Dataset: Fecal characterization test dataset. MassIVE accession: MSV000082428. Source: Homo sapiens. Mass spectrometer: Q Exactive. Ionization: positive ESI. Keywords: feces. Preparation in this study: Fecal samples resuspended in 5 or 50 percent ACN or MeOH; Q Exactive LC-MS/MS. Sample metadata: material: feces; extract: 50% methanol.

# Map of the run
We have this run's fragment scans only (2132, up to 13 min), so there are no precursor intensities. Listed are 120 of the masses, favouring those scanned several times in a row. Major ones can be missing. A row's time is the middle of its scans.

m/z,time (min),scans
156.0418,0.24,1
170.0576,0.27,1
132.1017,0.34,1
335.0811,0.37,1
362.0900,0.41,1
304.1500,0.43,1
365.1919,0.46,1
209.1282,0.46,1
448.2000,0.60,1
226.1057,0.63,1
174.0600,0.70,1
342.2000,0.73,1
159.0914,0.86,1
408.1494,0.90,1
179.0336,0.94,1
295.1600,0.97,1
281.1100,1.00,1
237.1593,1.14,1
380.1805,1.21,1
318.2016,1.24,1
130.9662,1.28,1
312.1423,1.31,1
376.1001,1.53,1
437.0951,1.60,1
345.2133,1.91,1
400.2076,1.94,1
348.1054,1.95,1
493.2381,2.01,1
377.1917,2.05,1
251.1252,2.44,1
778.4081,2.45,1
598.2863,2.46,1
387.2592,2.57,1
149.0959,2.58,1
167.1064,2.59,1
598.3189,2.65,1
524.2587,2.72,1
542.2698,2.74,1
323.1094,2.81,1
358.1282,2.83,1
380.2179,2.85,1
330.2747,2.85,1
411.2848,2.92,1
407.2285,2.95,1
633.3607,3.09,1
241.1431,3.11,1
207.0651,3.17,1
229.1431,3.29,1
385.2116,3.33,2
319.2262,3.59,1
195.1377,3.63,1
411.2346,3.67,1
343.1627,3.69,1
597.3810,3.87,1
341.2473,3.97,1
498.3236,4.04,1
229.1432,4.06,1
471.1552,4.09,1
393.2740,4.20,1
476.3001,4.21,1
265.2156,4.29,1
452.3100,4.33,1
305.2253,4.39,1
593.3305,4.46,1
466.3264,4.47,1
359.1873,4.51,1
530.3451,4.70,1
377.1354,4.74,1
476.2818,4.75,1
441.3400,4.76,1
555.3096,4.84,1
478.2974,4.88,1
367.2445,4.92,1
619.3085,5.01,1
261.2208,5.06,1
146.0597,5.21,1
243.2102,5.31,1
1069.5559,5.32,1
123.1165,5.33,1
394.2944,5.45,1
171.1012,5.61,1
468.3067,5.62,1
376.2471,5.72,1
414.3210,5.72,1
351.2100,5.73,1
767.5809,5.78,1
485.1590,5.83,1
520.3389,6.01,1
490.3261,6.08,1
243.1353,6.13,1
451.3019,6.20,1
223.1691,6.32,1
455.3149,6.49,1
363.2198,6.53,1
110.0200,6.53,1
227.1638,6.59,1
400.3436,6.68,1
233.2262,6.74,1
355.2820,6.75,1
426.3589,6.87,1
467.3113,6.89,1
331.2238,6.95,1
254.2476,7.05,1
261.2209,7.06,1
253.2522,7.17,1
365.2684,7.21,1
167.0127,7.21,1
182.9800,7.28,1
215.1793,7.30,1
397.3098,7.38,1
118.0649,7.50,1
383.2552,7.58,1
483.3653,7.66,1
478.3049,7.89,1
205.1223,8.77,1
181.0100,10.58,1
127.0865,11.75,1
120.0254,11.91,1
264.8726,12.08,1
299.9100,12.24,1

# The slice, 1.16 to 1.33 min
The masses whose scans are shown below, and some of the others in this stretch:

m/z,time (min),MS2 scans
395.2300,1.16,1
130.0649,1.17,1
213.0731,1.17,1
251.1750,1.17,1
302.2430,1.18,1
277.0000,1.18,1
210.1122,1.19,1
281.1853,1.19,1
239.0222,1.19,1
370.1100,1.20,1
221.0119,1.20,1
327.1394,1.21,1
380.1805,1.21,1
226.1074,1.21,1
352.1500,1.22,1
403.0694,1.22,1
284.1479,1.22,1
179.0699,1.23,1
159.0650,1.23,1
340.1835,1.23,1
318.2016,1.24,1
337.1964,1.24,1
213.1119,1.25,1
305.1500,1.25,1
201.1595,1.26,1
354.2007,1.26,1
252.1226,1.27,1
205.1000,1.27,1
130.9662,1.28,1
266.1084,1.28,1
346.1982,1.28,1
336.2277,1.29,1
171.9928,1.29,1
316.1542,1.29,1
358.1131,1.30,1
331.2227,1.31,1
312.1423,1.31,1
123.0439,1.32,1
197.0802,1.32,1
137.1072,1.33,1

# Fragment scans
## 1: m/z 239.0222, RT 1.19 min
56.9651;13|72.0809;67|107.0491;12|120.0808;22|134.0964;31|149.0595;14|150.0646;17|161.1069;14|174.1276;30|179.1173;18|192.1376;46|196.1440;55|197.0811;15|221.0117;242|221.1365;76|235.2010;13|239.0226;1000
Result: Losses from the precursor: H2O to 221.0117.

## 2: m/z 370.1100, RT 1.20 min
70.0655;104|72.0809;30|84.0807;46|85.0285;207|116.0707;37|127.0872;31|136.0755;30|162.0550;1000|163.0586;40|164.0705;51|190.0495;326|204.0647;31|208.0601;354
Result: Ranked ion formulas (unconfirmed): C14H21NNaO9+, score 0.54. If right, neutral C14H21NO9, [M+Na]+. Assuming C14H21NNaO9+: assigned product ions: 208.0601 C10H10NO4+, 190.0495 C10H8NO3+, 164.0705 C9H10NO2+, 162.0550 C9H8NO2+, 85.0285 C4H5O2+, 84.0807 C5H10N+, 70.0655 C4H8N+.

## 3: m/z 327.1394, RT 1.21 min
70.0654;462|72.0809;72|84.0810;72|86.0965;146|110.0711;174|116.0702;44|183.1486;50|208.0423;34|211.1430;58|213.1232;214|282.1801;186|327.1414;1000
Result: Fragments with one fitting formula: 116.0702 C5H10NO2+, 110.0711 C5H8N3+, 86.0965 C5H12N+, 84.0810 C5H10N+, 72.0809 C4H10N+, 70.0654 C4H8N+. Possible markers: 110.0711 (histidine immonium), 86.0965 (leucine or isoleucine immonium), 84.0810 (lysine or pipecolate immonium).

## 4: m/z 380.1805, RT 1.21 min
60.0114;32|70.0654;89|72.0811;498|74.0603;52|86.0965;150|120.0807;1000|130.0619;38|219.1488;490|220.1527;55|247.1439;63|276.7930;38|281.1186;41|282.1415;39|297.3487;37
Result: [M+H]+ of C18H25N3O6; a weak lead is Val-Phe-Asp, CC(C)C(N)C(=O)NC(Cc1ccccc1)C(=O)NC(CC(=O)O)C(=O)O or something close to it.
Fragment ions:
- 70.0654 C4H8N+
- 72.0811 C4H10N+
- 74.0603 C3H8NO+
- 86.0965 C5H12N+
- 120.0807 C8H10N+
- 219.1488 C13H19N2O+
- 247.1439 C14H19N2O2+

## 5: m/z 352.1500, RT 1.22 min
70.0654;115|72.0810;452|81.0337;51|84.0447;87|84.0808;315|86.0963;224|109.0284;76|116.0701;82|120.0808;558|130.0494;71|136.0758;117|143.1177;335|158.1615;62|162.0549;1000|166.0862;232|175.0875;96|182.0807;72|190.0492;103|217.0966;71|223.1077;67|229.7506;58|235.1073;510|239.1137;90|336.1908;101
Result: Ranked ion formulas (unconfirmed): C16H22N3O6+, score 0.64. Assuming C16H22N3O6+: assigned ions: 235.1073 C12H15N2O3+, 223.1077 C11H15N2O3+, 217.0966 C12H13N2O2+, 190.0492 C10H8NO3+, 182.0807 C9H12NO3+, 166.0862 C9H12NO2+, 162.0549 C9H8NO2+, 143.1177 C7H15N2O+, 136.0758 C8H10NO+, 130.0494 C5H8NO3+, 120.0808 C8H10N+, 116.0701 C5H10NO2+, 109.0284 C6H5O2+, 86.0963 C5H12N+, 84.0808 C5H10N+, 84.0447 C4H6NO+, 81.0337 C5H5O+, 72.0810 C4H10N+, 70.0654 C4H8N+.

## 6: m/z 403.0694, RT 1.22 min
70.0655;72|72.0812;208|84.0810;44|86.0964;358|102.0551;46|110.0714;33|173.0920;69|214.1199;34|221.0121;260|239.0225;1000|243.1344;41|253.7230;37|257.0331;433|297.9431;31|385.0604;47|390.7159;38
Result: Fragments with one fitting formula: 173.0920 C7H13N2O3+, 86.0964 C5H12N+, 72.0812 C4H10N+, 70.0655 C4H8N+. Possible markers: 86.0964 (leucine or isoleucine immonium). Ranked ion formulas (unconfirmed): C17H15N4O6S+, score 0.32.

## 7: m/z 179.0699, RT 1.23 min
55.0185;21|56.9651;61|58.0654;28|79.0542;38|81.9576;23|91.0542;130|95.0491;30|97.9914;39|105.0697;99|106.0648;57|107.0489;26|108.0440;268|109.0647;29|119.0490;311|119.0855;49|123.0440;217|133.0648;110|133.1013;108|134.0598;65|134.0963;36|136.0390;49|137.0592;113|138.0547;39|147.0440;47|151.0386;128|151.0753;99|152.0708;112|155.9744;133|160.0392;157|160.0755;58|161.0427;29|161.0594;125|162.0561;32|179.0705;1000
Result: Ion C10H11O3+, likely [M+H]+ of C10H10O3; structure open.
Possible structures (probability):
- 0.07 Coniferyl aldehyde, COc1cc(C=CC=O)ccc1O as [M+H]+
- 0.04 3-(3-hydroxy-4-methoxyphenyl)prop-2-enal, COc1ccc(C=CC=O)cc1O as [M+H]+
- 0.03 3-(3,4-dihydroxyphenyl)-2-methylpropanoic acid, CC(Cc1ccc(O)c(O)c1)C(=O)O as [M+H-H2O]+
- 0.86 none of these
Fragment ions:
- 55.0185 C3H3O+
- 79.0542 C6H7+
- 91.0542 C7H7+ loss of C3H4O3
- 95.0491 C6H7O+ loss of C4H4O2
- 105.0697 C8H9+ loss of C2H2O3
- 107.0489 C7H7O+ loss of C3H4O2
- 109.0647 C7H9O+ loss of C3H2O2
- 119.0490 C8H7O+ loss of C2H4O2
- 123.0440 C7H7O2+ loss of C3H4O
- 133.0648 C9H9O+ loss of CH2O2
- 137.0592 C8H9O2+ loss of C2H2O
- 147.0440 C9H7O2+ loss of CH4O
- 151.0386 C8H7O3+ loss of C2H4
- 151.0753 C9H11O2+ loss of CO
- 161.0594 C10H9O2+ loss of H2O
- 179.0705 C10H11O3+ precursor

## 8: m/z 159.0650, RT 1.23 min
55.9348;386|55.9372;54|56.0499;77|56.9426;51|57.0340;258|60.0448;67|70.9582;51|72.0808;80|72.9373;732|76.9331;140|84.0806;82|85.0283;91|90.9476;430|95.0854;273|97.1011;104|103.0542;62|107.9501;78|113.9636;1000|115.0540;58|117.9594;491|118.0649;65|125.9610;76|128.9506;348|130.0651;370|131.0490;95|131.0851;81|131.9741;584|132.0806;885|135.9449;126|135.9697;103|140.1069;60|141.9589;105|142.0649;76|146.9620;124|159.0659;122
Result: Ion formula probably C7H11O4+. This spectrum alone may not be enough to confirm it. Much of the strong signal is not assigned to this ion.

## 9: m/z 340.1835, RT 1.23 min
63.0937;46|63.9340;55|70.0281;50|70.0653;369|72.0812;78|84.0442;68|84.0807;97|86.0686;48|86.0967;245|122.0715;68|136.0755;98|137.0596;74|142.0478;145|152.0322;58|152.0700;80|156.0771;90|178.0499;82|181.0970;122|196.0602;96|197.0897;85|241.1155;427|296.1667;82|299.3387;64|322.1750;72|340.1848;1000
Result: Ion formula probably C14H27N3NaO5+.
Possible structures for C14H27N3O5 [M+Na]+ (probability):
- 0.07 Leu-Val-Ser, CC(C)CC(N)C(=O)NC(C(=O)NC(CO)C(=O)O)C(C)C
- 0.05 Val-Leu-Ser, CC(C)CC(NC(=O)C(N)C(C)C)C(=O)NC(CO)C(=O)O
- 0.05 Leu-Ser-Val, CC(C)CC(N)C(=O)NC(CO)C(=O)NC(C(=O)O)C(C)C
- 0.83 none of these
Fragment ions:
- 70.0281 C3H4NO+
- 70.0653 C4H8N+
- 72.0812 C4H10N+
- 84.0442 C4H6NO+
- 84.0807 C5H10N+
- 86.0967 C5H12N+
- 122.0715 C6H8N3+
- 136.0755 C8H10NO+
- 137.0596 C8H9O2+
- 142.0478 C4H9NNaO3+
- 152.0322 C5H7NNaO3+
- 152.0700 C8H10NO2+
- 156.0771 C6H10N3O2+
- 178.0499 C9H8NO3+
- 181.0970 C9H13N2O2+
- 197.0897 C7H14N2NaO3+
- 241.1155 C9H18N2NaO4+ loss of C5H9NO
- 340.1848 C14H27N3NaO5+ precursor

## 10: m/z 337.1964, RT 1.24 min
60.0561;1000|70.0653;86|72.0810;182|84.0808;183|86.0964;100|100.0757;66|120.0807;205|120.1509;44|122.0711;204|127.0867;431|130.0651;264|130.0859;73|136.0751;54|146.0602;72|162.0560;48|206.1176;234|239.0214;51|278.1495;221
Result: Fragments with one fitting formula: 130.0859 C6H12NO2+, 130.0651 C9H8N+, 127.0867 C6H11N2O+, 122.0711 C6H8N3+, 120.0807 C8H10N+, 100.0757 C5H10NO+, 86.0964 C5H12N+, 84.0808 C5H10N+, 72.0810 C4H10N+, 70.0653 C4H8N+. Possible markers: 130.0651 (indole methylene), 120.0807 (phenylalanine immonium), 84.0808 (lysine or pipecolate immonium).

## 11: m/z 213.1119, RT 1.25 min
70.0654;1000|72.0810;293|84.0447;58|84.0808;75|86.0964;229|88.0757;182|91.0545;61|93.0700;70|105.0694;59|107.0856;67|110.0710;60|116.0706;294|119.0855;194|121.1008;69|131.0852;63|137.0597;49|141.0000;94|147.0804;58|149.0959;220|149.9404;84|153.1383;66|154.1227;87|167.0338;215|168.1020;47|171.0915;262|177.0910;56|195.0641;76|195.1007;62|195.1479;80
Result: Losses from the precursor: CH2O2 + H2O to 149.0959. Fragments with one fitting formula: 171.0915 C11H11N2+, 149.0959 C10H13O+, 121.1008 C9H13+, 119.0855 C9H11+, 110.0710 C5H8N3+, 107.0856 C8H11+, 105.0694 C8H9+, 93.0700 C7H9+, 91.0545 C7H7+, 88.0757 C4H10NO+, 84.0808 C5H10N+, 72.0810 C4H10N+, 70.0654 C4H8N+. Possible markers: 70.0654 (proline immonium).

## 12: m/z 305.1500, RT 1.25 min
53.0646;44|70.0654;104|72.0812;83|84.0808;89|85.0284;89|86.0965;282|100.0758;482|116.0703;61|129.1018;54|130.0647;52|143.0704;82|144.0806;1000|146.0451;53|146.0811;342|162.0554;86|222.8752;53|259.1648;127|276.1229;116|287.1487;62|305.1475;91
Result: Fragments with one fitting formula: 146.0811 C6H12NO3+, 144.0806 C10H10N+, 143.0704 C7H11O3+, 130.0647 C9H8N+, 116.0703 C5H10NO2+, 100.0758 C5H10NO+, 86.0965 C5H12N+, 85.0284 C4H5O2+, 84.0808 C5H10N+, 72.0812 C4H10N+, 70.0654 C4H8N+. Possible markers: 86.0965 (leucine or isoleucine immonium). Ranked ion formulas (unconfirmed): C16H21N2O4+, score 0.18.

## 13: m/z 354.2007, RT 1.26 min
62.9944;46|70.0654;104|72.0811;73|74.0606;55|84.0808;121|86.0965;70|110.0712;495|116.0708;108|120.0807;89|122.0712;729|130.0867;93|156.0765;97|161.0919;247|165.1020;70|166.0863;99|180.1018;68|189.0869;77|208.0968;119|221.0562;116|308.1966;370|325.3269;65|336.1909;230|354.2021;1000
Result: Ion C17H28N3O5+, likely [M+H]+ of C17H27N3O5; structure open.
Fragment ions:
- 70.0654 C4H8N+
- 72.0811 C4H10N+
- 74.0606 C3H8NO+
- 84.0808 C5H10N+
- 86.0965 C5H12N+
- 110.0712 C5H8N3+
- 116.0708 C5H10NO2+
- 120.0807 C8H10N+
- 122.0712 C6H8N3+
- 130.0867 C6H12NO2+
- 156.0765 C6H10N3O2+
- 161.0919 C6H13N2O3+
- 165.1020 C9H13N2O+
- 166.0863 C9H12NO2+
- 180.1018 C10H14NO2+
- 189.0869 C7H13N2O4+
- 208.0968 C11H14NO3+
- 308.1966 C16H26N3O3+ loss of CH2O2
- 336.1909 C17H26N3O4+ loss of H2O
- 354.2021 C17H28N3O5+ precursor

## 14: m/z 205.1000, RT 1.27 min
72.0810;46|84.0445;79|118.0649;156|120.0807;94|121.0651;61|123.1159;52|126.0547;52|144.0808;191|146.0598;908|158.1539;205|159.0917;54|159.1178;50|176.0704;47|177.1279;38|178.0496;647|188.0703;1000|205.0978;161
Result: Fragments with one fitting formula: 84.0445 C4H6NO+.

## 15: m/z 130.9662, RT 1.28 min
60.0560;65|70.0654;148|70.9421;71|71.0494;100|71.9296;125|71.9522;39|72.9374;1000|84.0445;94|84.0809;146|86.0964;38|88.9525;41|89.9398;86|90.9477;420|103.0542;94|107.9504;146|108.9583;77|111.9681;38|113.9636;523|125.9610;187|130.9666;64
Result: Reads as inorganic or metal-containing ion.

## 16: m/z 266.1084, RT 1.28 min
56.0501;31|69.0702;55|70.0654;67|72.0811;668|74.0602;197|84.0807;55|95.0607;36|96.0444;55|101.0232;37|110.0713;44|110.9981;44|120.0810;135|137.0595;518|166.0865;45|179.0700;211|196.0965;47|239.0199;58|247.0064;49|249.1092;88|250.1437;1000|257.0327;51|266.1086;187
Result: Unknown.

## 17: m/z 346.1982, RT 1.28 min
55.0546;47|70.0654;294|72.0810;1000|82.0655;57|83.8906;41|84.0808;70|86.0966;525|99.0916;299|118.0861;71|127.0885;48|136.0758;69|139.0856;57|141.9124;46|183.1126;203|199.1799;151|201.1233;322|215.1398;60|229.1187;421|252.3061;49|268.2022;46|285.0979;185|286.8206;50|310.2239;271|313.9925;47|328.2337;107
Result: Ion formula probably C15H28N3O6+. This ion alone may not settle the call.
Fragment ions:
- 55.0546 C4H7+
- 70.0654 C4H8N+
- 72.0810 C4H10N+
- 82.0655 C5H8N+
- 84.0808 C5H10N+
- 86.0966 C5H12N+
- 99.0916 C5H11N2+
- 118.0861 C5H12NO2+
- 136.0758 C8H10NO+
- 139.0856 C7H11N2O+
- 183.1126 C9H15N2O2+
- 199.1799 C11H23N2O+
- 201.1233 C9H17N2O3+
- 215.1398 C10H19N2O3+
- 229.1187 C10H17N2O4+
- 268.2022 C14H26N3O2+ loss of CH2O4

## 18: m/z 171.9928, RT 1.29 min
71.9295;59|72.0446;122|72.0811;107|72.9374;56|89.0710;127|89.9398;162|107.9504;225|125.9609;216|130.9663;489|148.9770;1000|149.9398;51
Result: Reads as inorganic or metal-containing ion.

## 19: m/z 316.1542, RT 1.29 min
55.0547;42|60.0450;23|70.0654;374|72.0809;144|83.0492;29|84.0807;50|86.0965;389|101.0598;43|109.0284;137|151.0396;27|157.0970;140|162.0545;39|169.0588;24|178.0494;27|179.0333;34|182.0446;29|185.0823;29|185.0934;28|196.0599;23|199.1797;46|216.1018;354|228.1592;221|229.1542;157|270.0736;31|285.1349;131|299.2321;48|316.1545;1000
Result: Ion formula probably C18H22NO4+. This spectrum alone may not be enough to confirm it.
Fragment ions:
- 55.0547 C4H7+
- 60.0450 C2H6NO+
- 70.0654 C4H8N+
- 72.0809 C4H10N+
- 83.0492 C5H7O+
- 84.0807 C5H10N+
- 86.0965 C5H12N+
- 101.0598 C5H9O2+
- 109.0284 C6H5O2+
- 151.0396 C8H7O3+
- 162.0545 C9H8NO2+
- 178.0494 C9H8NO3+
- 179.0333 C9H7O4+
- 182.0446 C8H8NO4+
- 196.0599 C9H10NO4+
- 216.1018 C13H14NO2+
- 285.1349 C17H19NO3+•
- 316.1545 C18H22NO4+ precursor

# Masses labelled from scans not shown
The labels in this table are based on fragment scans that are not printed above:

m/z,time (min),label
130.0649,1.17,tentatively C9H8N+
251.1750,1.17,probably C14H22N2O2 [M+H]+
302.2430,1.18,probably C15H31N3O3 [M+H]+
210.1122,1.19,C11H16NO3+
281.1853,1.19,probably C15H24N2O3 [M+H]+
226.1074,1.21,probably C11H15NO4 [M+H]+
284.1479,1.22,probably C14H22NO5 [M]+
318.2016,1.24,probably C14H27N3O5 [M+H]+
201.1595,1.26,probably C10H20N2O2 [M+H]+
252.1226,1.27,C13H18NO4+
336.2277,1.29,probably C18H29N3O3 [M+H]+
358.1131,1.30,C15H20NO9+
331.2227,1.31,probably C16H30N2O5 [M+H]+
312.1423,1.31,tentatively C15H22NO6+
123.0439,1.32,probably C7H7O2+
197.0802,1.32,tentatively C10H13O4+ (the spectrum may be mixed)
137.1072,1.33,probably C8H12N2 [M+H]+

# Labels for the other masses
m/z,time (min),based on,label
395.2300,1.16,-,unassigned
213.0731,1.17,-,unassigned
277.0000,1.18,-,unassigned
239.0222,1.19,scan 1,unassigned
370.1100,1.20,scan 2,unassigned
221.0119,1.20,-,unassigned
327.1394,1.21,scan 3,unassigned
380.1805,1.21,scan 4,"tentatively Val-Phe-Asp or an isomer, C18H25N3O6 [M+H]+"
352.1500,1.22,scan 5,unassigned
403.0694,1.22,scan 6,unassigned
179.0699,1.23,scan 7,probably C10H10O3 [M+H]+
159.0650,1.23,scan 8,tentatively C7H11O4+ (the spectrum may be mixed)
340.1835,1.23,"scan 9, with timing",probably [M+Na]+ of the molecule that gives 318.2016 (C14H27N3O5)
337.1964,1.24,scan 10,unassigned
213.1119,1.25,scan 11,unassigned
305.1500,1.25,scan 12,unassigned
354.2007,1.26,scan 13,probably C17H27N3O5 [M+H]+
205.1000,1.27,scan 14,unassigned
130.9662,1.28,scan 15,probably an inorganic or metal-containing ion
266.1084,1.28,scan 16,unassigned
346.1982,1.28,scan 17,tentatively C15H28N3O6+
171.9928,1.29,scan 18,probably an inorganic or metal-containing ion
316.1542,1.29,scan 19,tentatively C18H22NO4+

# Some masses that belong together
- At 1.24 min, 2 masses probably come from one molecule, C14H27N3O5: 318.2016 [M+H]+ and 340.1835 [M+Na]+.